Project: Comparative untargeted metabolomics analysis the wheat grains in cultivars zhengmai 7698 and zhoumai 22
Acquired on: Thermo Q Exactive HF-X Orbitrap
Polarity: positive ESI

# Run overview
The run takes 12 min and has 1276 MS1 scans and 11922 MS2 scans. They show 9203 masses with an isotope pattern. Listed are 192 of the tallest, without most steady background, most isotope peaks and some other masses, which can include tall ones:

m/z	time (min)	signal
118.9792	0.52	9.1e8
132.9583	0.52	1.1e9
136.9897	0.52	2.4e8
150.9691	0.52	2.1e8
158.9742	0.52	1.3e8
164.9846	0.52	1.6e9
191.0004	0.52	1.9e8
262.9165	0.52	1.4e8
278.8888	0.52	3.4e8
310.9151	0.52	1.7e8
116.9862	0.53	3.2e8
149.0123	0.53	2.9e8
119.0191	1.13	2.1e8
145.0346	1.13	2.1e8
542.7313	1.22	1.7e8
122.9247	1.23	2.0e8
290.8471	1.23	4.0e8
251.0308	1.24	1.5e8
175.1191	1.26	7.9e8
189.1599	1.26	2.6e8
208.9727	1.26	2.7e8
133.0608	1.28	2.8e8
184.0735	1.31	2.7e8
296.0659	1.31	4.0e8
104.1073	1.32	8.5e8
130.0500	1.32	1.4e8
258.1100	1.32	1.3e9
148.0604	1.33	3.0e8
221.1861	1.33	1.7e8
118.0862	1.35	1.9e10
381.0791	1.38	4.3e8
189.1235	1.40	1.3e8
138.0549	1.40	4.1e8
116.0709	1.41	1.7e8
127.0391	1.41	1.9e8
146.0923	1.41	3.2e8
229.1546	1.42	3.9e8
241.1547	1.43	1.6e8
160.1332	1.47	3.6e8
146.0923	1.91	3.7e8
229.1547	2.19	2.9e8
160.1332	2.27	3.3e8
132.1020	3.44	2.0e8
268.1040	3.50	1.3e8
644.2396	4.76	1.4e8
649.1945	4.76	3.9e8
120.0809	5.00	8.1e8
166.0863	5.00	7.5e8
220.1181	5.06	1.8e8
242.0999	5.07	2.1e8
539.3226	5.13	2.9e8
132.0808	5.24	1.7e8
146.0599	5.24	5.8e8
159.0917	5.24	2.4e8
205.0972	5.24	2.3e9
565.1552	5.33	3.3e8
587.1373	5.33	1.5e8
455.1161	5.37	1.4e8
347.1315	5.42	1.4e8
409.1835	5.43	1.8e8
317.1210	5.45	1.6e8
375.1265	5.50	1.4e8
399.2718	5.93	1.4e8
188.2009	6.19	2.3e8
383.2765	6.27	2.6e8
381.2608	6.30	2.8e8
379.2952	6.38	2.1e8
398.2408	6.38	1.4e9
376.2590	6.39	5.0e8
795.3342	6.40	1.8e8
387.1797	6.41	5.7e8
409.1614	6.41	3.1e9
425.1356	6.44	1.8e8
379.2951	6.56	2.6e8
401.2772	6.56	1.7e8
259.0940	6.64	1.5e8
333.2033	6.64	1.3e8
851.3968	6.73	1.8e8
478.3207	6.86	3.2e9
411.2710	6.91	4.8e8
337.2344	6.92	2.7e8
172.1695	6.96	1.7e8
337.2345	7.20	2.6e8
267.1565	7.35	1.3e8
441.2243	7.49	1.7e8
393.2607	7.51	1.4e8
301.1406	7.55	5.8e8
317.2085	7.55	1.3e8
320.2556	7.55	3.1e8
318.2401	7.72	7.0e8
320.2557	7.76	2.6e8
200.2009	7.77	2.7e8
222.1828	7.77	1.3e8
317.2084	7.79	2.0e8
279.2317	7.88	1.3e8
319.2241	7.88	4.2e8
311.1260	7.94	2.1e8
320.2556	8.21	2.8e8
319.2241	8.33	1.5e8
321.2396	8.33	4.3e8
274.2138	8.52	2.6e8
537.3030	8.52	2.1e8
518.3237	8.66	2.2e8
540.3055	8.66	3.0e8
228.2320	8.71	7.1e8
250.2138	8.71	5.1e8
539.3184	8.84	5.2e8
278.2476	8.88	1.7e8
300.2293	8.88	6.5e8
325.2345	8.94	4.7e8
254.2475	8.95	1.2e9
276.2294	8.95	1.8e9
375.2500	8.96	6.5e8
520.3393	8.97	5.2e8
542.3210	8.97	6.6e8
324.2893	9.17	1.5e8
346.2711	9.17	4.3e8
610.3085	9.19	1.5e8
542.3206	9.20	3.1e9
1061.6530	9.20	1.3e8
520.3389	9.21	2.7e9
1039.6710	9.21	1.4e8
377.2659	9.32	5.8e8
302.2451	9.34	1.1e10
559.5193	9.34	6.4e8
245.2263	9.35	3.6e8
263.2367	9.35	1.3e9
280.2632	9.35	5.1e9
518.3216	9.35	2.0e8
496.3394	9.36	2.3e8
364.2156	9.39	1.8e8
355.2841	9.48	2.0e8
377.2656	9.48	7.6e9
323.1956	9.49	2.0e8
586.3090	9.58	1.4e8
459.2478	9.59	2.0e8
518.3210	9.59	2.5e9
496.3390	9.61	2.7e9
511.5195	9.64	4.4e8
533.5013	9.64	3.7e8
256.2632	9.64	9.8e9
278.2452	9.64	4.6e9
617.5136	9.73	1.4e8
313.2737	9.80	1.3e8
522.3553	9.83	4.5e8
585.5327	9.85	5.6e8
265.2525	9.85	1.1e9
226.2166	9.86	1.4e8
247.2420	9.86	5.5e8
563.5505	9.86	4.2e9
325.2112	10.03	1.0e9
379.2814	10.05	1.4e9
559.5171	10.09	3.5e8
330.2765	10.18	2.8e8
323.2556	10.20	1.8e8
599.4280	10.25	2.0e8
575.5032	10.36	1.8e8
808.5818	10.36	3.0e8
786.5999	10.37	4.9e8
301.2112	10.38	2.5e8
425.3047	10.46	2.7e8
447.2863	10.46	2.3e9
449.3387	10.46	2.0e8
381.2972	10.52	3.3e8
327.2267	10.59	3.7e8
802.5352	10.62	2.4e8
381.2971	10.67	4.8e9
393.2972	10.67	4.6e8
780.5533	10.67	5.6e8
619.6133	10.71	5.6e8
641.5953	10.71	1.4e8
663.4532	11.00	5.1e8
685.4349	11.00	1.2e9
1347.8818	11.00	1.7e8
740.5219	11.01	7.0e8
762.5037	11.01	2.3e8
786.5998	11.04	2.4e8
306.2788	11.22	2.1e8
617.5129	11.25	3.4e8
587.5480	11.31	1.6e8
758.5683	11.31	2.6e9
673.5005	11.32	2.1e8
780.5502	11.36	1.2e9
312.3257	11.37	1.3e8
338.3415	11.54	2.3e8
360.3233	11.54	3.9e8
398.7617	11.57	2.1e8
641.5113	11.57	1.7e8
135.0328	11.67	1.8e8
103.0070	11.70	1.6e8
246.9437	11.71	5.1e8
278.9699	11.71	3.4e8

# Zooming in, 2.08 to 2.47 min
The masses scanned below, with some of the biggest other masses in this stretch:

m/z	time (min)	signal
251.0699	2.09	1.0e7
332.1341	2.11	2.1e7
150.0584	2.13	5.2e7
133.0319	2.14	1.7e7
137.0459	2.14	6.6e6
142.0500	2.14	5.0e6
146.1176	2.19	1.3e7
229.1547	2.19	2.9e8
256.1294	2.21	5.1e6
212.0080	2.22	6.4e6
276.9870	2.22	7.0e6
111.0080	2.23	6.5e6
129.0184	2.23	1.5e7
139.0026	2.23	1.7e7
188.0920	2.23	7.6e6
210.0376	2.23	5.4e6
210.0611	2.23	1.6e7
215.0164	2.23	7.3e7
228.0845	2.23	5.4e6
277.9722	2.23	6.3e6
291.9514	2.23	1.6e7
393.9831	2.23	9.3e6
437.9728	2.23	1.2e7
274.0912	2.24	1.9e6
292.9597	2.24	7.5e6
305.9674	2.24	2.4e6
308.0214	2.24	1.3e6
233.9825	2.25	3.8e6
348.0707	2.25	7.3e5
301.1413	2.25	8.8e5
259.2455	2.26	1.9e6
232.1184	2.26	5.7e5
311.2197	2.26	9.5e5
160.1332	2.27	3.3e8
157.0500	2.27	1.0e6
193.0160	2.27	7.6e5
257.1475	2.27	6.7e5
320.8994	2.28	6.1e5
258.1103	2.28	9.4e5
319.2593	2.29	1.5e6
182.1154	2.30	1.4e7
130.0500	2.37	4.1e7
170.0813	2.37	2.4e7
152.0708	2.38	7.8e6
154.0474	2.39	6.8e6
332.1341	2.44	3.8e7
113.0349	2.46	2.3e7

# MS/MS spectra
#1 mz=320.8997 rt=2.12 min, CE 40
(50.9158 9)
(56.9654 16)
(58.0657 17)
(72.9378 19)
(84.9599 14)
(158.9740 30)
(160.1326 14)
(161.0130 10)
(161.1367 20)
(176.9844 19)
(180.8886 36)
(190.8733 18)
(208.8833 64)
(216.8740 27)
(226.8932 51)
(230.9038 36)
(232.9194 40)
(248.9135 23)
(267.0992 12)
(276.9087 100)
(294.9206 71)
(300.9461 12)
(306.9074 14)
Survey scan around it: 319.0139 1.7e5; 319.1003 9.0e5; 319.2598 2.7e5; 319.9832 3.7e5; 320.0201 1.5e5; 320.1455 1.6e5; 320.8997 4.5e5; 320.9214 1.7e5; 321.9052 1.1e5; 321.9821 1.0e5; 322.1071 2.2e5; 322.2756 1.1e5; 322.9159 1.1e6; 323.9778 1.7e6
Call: Reads as inorganic or metal-containing ion.

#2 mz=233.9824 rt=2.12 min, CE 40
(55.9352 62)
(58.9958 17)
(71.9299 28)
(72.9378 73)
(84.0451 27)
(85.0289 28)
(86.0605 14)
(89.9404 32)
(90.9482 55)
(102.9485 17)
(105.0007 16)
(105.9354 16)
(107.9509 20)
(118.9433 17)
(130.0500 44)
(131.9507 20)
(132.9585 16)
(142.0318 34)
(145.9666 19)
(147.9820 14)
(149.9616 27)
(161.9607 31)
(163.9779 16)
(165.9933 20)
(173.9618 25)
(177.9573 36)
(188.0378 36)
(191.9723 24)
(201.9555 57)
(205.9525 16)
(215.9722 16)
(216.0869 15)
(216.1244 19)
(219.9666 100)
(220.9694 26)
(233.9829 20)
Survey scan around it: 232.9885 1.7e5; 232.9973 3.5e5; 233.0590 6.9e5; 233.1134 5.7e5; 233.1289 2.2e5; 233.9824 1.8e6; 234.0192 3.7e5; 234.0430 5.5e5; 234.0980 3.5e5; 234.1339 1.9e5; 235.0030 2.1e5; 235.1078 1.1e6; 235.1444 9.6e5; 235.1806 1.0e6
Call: Reads as inorganic or metal-containing ion.

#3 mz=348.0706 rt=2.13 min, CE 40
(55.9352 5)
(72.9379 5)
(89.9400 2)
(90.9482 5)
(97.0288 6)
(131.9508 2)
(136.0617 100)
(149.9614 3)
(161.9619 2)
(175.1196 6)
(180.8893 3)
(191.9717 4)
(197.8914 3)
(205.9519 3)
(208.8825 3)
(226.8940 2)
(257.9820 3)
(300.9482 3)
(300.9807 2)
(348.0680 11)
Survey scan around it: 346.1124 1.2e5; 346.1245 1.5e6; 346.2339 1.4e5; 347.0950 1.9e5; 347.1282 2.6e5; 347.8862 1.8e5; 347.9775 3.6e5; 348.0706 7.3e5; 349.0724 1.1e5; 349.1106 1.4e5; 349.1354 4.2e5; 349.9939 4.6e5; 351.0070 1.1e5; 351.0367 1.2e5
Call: Tentatively adenosine 5'-monophosphate, Nc1ncnc2c1ncn2C1OC(COP(=O)(O)O)C(O)C1O or a related isomer (C10H14N5O7P, [M+H]+).
Structure candidates for C10H14N5O7P [M+H]+, most likely first: adenosine 5'-monophosphate, Nc1ncnc2c1ncn2C1OC(COP(=O)(O)O)C(O)C1O, p=27% | 2'-Adenylic acid, Nc1ncnc2c1ncn2C1OC(CO)C(O)C1OP(=O)(O)O, p=16% | 3'-AMP, Nc1ncnc2c1ncn2C1OC(CO)C(OP(=O)(O)O)C1O, p=16% | Alpha-adenosine monophosphate, Nc1ncnc2ncn(C3OC(COP(=O)(O)O)C(O)C3O)c12, p=5% | not listed, p=36%
Assigned peaks: 97.0288 C5H5O2+ | 348.0680 C10H15N5O7P+ (precursor)

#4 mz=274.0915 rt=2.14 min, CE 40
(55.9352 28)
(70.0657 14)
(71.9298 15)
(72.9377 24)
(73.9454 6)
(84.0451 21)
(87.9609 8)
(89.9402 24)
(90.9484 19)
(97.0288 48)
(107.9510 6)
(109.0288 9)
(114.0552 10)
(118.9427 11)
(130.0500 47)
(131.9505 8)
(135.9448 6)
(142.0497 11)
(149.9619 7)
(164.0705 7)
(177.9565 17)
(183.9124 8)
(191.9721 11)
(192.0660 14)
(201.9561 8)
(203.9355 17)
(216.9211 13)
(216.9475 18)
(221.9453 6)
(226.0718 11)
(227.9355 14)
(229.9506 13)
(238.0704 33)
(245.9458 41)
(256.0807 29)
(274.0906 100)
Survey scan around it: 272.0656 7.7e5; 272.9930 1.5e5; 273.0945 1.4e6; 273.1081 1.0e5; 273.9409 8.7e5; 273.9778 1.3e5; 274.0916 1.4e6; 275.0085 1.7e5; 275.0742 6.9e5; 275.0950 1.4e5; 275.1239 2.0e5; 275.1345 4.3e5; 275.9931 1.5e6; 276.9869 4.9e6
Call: Neutral losses: H2O to 256.0807, 2 H2O to 238.0704, C5H8O4 to 142.0497. Low-mass fragments fit 142.0497 C6H8NO3+, 130.0500 C5H8NO3+, 114.0552 C5H8NO2+, 109.0288 C6H5O2+, 97.0288 C5H5O2+, 84.0451 C4H6NO+, 70.0657 C4H8N+. Possible markers: 84.0451 (glutamate or glutamine fragment), 70.0657 (proline immonium). No formula scored well. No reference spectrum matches.

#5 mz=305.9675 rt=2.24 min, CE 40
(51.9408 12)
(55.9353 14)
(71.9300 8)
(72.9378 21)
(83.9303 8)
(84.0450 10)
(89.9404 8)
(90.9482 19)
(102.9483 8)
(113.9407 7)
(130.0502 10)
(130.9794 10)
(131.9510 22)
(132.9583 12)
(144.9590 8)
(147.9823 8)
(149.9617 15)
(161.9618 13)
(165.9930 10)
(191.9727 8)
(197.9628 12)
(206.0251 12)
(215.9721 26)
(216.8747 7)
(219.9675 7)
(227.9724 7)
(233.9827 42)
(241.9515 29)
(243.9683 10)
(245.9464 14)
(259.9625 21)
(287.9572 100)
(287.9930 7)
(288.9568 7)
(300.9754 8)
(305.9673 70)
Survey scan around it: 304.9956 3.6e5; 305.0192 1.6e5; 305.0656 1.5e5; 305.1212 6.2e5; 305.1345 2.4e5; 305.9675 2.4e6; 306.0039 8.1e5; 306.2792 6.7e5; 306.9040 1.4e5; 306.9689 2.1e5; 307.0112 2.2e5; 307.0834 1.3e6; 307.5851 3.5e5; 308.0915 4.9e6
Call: Reads as inorganic or metal-containing ion.

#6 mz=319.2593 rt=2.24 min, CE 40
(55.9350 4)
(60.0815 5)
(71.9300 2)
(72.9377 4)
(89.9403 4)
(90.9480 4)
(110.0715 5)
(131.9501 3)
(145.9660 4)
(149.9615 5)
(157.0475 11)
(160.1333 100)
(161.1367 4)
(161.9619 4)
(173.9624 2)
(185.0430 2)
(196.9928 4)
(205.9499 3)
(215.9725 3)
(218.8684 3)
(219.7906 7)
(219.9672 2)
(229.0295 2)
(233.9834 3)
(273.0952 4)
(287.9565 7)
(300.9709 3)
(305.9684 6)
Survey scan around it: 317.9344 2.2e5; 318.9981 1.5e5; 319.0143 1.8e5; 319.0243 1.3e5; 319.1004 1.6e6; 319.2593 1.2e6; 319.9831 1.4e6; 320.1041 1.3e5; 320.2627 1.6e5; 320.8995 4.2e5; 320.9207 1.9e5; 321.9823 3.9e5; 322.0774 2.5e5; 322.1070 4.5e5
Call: Best ion formula, uncertain: C16H35N2O4+. The spectrum may be mixed.
Assigned peaks: 60.0815 C3H10N+ | 160.1333 C8H18NO2+

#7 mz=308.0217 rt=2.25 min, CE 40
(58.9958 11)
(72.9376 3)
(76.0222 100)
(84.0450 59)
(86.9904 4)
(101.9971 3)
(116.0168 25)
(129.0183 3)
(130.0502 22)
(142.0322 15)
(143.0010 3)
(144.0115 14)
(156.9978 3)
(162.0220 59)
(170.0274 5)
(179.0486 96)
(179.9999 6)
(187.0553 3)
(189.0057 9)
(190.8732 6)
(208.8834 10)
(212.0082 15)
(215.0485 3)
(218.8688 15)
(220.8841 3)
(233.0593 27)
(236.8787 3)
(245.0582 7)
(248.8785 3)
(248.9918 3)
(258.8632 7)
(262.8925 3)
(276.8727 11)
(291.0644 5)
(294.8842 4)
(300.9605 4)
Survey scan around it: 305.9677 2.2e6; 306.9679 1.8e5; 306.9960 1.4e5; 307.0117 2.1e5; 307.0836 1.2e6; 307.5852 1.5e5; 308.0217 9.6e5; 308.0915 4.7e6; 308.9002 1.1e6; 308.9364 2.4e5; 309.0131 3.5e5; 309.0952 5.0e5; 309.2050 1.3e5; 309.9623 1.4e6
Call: Low-mass fragments fit 84.0450 C4H6NO+. Possible markers: 84.0450 (glutamate or glutamine fragment). No formula scored well. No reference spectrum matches. The spectrum may be mixed.

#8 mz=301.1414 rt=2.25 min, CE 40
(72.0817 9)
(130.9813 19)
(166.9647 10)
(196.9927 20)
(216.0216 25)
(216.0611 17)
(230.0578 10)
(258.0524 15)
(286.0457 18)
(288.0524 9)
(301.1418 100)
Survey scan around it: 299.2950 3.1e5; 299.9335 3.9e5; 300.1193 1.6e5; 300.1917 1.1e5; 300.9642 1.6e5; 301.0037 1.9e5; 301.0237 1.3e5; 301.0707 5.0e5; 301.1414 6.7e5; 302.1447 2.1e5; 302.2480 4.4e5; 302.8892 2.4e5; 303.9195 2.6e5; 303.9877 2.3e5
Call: Best ion formula, uncertain: C16H22NaO4+. Another ion of the same compound would help confirm this. The spectrum may be mixed.

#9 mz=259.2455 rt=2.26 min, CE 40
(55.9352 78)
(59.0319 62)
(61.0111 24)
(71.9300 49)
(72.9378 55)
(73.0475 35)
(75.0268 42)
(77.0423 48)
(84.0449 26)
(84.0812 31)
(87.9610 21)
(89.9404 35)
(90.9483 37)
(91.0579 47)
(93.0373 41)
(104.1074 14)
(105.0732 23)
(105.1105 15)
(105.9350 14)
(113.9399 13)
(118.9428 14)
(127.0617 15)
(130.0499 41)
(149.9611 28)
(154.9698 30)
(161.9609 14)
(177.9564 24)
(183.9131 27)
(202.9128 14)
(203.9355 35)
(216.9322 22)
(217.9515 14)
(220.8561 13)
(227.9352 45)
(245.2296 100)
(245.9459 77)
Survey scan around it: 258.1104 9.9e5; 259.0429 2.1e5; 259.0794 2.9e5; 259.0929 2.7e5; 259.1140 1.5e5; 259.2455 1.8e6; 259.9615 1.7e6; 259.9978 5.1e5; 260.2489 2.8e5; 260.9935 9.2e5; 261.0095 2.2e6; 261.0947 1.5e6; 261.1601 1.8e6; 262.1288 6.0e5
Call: No formula scored well. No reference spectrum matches. The spectrum may be mixed.

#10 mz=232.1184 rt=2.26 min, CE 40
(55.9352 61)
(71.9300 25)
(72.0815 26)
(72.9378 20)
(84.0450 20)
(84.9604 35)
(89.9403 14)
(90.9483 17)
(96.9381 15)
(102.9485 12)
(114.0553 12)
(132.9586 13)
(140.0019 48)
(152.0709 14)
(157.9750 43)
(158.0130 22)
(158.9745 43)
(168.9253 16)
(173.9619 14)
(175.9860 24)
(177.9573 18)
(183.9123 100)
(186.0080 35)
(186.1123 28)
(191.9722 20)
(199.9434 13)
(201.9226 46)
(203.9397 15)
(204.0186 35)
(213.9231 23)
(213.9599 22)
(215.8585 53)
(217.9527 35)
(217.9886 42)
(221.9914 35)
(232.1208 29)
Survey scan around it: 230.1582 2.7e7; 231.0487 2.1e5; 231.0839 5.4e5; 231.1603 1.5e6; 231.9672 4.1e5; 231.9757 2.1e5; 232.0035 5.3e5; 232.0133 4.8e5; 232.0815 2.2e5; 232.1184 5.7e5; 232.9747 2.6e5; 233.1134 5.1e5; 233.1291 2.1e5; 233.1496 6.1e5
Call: Low-mass fragments fit 114.0553 C5H8NO2+, 84.0450 C4H6NO+, 72.0815 C4H10N+. Possible markers: 84.0450 (glutamate or glutamine fragment). No formula scored well. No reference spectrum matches. The spectrum may be mixed.

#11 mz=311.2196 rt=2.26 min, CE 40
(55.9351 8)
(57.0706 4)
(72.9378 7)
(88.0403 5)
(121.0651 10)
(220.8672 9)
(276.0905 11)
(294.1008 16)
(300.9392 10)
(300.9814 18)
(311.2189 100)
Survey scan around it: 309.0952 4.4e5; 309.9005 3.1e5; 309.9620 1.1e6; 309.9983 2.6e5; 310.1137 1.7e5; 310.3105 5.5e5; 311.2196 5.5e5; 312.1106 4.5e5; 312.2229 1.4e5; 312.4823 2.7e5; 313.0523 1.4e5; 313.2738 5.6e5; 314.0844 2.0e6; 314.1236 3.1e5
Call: Low-mass fragments fit 57.0706 C4H9+. No formula scored well. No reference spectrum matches.

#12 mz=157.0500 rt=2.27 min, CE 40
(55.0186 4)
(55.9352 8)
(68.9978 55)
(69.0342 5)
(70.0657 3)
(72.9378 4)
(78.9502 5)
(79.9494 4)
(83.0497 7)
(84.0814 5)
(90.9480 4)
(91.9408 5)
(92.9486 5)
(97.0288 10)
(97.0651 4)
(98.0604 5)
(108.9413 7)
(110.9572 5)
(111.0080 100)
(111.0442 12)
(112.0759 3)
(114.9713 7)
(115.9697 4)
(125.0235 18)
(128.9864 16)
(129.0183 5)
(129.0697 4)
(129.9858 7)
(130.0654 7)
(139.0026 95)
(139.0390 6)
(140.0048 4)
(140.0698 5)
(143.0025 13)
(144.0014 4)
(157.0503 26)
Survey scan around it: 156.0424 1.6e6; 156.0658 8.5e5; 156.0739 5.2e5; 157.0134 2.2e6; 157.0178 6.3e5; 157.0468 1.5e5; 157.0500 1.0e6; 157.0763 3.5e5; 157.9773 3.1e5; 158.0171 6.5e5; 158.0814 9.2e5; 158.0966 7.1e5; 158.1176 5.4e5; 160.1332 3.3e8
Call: C7H9O4+; most likely C7H8O4 as [M+H]+. No structure assigned. The spectrum may be mixed.
Assigned peaks: 55.0186 C3H3O+ | 68.9978 C3HO2+ (loss of C4H8O2) | 69.0342 C4H5O+ (loss of C3H4O3) | 83.0497 C5H7O+ (loss of C2H2O3) | 97.0288 C5H5O2+ (loss of C2H4O2) | 111.0080 C5H3O3+ (loss of C2H6O) | 111.0442 C6H7O2+ (loss of CH2O2) | 125.0235 C6H5O3+ (loss of CH4O) | 129.0183 C5H5O4+ (loss of C2H4) | 139.0390 C7H7O3+ (loss of H2O) | 157.0503 C7H9O4+ (precursor)

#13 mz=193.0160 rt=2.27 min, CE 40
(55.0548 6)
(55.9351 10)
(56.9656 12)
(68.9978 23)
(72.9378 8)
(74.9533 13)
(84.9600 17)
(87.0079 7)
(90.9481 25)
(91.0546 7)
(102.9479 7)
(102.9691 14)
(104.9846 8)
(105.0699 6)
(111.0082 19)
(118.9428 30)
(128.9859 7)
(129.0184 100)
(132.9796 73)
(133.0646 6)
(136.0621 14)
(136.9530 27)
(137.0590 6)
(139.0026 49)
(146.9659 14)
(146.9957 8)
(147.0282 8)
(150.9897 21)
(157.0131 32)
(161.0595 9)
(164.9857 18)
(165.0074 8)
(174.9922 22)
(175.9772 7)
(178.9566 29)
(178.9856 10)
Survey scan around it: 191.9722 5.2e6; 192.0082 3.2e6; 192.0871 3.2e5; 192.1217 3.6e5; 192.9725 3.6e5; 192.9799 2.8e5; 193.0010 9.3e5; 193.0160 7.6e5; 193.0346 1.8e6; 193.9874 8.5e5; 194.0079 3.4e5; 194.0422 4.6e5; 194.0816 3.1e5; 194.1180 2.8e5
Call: Reads as inorganic or metal-containing ion. A better scan would help confirm this. The spectrum may be mixed.

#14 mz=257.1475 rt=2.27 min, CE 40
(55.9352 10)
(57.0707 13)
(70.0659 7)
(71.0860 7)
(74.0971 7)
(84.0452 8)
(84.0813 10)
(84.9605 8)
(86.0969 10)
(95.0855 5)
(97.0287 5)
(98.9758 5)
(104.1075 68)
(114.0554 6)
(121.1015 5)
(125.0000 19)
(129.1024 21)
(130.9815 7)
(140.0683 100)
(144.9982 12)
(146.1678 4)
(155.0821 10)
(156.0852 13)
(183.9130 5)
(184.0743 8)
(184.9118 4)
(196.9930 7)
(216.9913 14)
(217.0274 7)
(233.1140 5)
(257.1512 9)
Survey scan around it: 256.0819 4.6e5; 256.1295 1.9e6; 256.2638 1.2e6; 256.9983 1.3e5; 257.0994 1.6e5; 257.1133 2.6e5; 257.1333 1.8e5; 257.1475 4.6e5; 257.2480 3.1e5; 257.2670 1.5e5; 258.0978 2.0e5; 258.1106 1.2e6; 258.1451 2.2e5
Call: Ion formula C10H22N2NaO4+; adduct and structure open. A better scan would help confirm this. The spectrum may be mixed.
Assigned peaks: 57.0707 C4H9+ | 70.0659 C4H8N+ | 71.0860 C5H11+ | 74.0971 C4H12N+ | 84.0452 C4H6NO+ | 84.0813 C5H10N+ | 86.0969 C5H12N+ | 95.0855 C7H11+ | 97.0287 C5H5O2+ | 104.1075 C5H14NO+ | 114.0554 C5H8NO2+ | 121.1015 C9H13+ | 129.1024 C6H13N2O+ | 140.0683 C5H11NNaO2+ | 155.0821 C7H11N2O2+

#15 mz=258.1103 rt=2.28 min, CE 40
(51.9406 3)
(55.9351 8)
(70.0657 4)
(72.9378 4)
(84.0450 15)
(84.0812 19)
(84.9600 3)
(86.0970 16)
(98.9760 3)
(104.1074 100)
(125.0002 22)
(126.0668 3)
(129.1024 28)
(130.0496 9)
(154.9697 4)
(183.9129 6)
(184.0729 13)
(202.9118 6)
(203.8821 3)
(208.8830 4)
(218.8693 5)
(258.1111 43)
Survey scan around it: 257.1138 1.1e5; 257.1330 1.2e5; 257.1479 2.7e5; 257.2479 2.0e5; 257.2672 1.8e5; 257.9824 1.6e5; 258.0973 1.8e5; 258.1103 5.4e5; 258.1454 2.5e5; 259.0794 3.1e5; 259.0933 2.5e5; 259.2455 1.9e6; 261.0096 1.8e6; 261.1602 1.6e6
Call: Low-mass fragments fit 130.0496 C5H8NO3+, 129.1024 C6H13N2O+, 104.1074 C5H14NO+, 86.0970 C5H12N+, 84.0812 C5H10N+, 84.0450 C4H6NO+. Possible markers: 104.1074 (choline), 84.0812 (lysine or pipecolate immonium), 84.0450 (glutamate or glutamine fragment). Ranked ion formulas (unconfirmed): C8H21NO6P+, score 0.39. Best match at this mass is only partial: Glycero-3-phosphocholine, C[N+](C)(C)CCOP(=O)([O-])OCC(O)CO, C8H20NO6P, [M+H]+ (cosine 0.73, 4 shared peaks). The spectrum may be mixed.

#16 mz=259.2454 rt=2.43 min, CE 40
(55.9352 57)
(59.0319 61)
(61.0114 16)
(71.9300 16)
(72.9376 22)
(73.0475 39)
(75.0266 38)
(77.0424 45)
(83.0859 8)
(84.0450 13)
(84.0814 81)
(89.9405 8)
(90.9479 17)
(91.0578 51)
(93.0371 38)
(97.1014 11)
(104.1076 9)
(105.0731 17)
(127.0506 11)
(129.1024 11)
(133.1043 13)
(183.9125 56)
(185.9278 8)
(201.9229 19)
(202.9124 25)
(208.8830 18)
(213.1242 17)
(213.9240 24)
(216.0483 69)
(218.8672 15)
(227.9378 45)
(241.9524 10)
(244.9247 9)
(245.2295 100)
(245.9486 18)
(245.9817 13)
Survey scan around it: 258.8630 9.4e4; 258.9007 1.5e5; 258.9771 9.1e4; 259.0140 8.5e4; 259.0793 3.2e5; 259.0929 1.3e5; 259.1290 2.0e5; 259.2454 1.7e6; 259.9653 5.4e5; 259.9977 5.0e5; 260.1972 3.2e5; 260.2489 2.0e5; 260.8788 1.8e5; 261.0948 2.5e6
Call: No formula scored well. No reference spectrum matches.

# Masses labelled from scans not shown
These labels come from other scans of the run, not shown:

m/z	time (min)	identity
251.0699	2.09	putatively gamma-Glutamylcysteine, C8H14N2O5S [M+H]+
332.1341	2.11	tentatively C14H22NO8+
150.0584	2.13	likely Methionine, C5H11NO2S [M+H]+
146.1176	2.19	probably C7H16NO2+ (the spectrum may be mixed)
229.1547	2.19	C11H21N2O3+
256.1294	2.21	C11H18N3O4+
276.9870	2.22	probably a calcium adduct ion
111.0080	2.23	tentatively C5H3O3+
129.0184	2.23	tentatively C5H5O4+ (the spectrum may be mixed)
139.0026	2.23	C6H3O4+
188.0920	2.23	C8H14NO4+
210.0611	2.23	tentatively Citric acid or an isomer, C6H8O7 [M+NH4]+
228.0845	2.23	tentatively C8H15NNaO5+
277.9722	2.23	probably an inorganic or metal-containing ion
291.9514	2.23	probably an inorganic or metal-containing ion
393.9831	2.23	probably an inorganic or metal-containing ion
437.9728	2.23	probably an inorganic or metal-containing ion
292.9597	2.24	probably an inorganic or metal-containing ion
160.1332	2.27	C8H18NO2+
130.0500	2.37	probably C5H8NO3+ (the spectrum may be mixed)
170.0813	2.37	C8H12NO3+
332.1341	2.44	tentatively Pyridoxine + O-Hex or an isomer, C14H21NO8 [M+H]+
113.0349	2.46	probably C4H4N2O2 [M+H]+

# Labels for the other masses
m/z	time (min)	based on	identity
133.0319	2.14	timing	probably [M+H-NH3]+ of the molecule that gives 150.0584 (likely Methionine)
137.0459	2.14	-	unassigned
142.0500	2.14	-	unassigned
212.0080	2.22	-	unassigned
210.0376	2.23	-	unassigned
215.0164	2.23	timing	probably [M+Na]+ of the molecule that gives 210.0611 (tentatively Citric acid or an isomer)
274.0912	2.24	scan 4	unassigned
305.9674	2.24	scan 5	probably an inorganic or metal-containing ion
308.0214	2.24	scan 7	unassigned
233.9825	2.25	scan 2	probably an inorganic or metal-containing ion
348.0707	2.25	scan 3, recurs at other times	tentatively adenosine 5'-monophosphate or an isomer, C10H14N5O7P [M+H]+ (perhaps background, or a peak's tail)
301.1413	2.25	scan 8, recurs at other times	tentatively C16H22NaO4+ (the spectrum may be mixed) (perhaps background, or a peak's tail)
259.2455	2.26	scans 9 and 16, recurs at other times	unassigned (perhaps background, or a peak's tail)
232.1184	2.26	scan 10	unassigned
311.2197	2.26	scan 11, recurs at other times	unassigned (perhaps background, or a peak's tail)
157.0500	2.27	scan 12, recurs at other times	probably C7H8O4 [M+H]+ (the spectrum may be mixed) (perhaps background, or a peak's tail)
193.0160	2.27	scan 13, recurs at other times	probably an inorganic or metal-containing ion (perhaps background, or a peak's tail)
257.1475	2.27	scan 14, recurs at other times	probably C10H22N2NaO4+ (the spectrum may be mixed) (perhaps background, or a peak's tail)
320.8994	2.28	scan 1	probably an inorganic or metal-containing ion
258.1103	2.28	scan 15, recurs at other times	unassigned (perhaps background, or a peak's tail)
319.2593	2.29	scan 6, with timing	probably [2M+H]+ of the molecule that gives 160.1332 (C8H17NO2)
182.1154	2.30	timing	probably [M+Na]+ of the molecule that gives 160.1332 (C8H17NO2)
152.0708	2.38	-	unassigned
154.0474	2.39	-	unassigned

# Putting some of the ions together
- At 2.13 min, 2 masses probably come from one molecule, likely Methionine (C5H11NO2S): 150.0584 [M+H]+ and 133.0319 [M+H-NH3]+.
- At 2.23 min, 2 masses probably come from one molecule, tentatively Citric acid or an isomer (C6H8O7): 210.0611 [M+NH4]+ and 215.0164 [M+Na]+.
- At 2.27 min, 3 masses probably come from one molecule, C8H17NO2: 160.1332 [M+H]+, 182.1154 [M+Na]+ and 319.2593 [2M+H]+.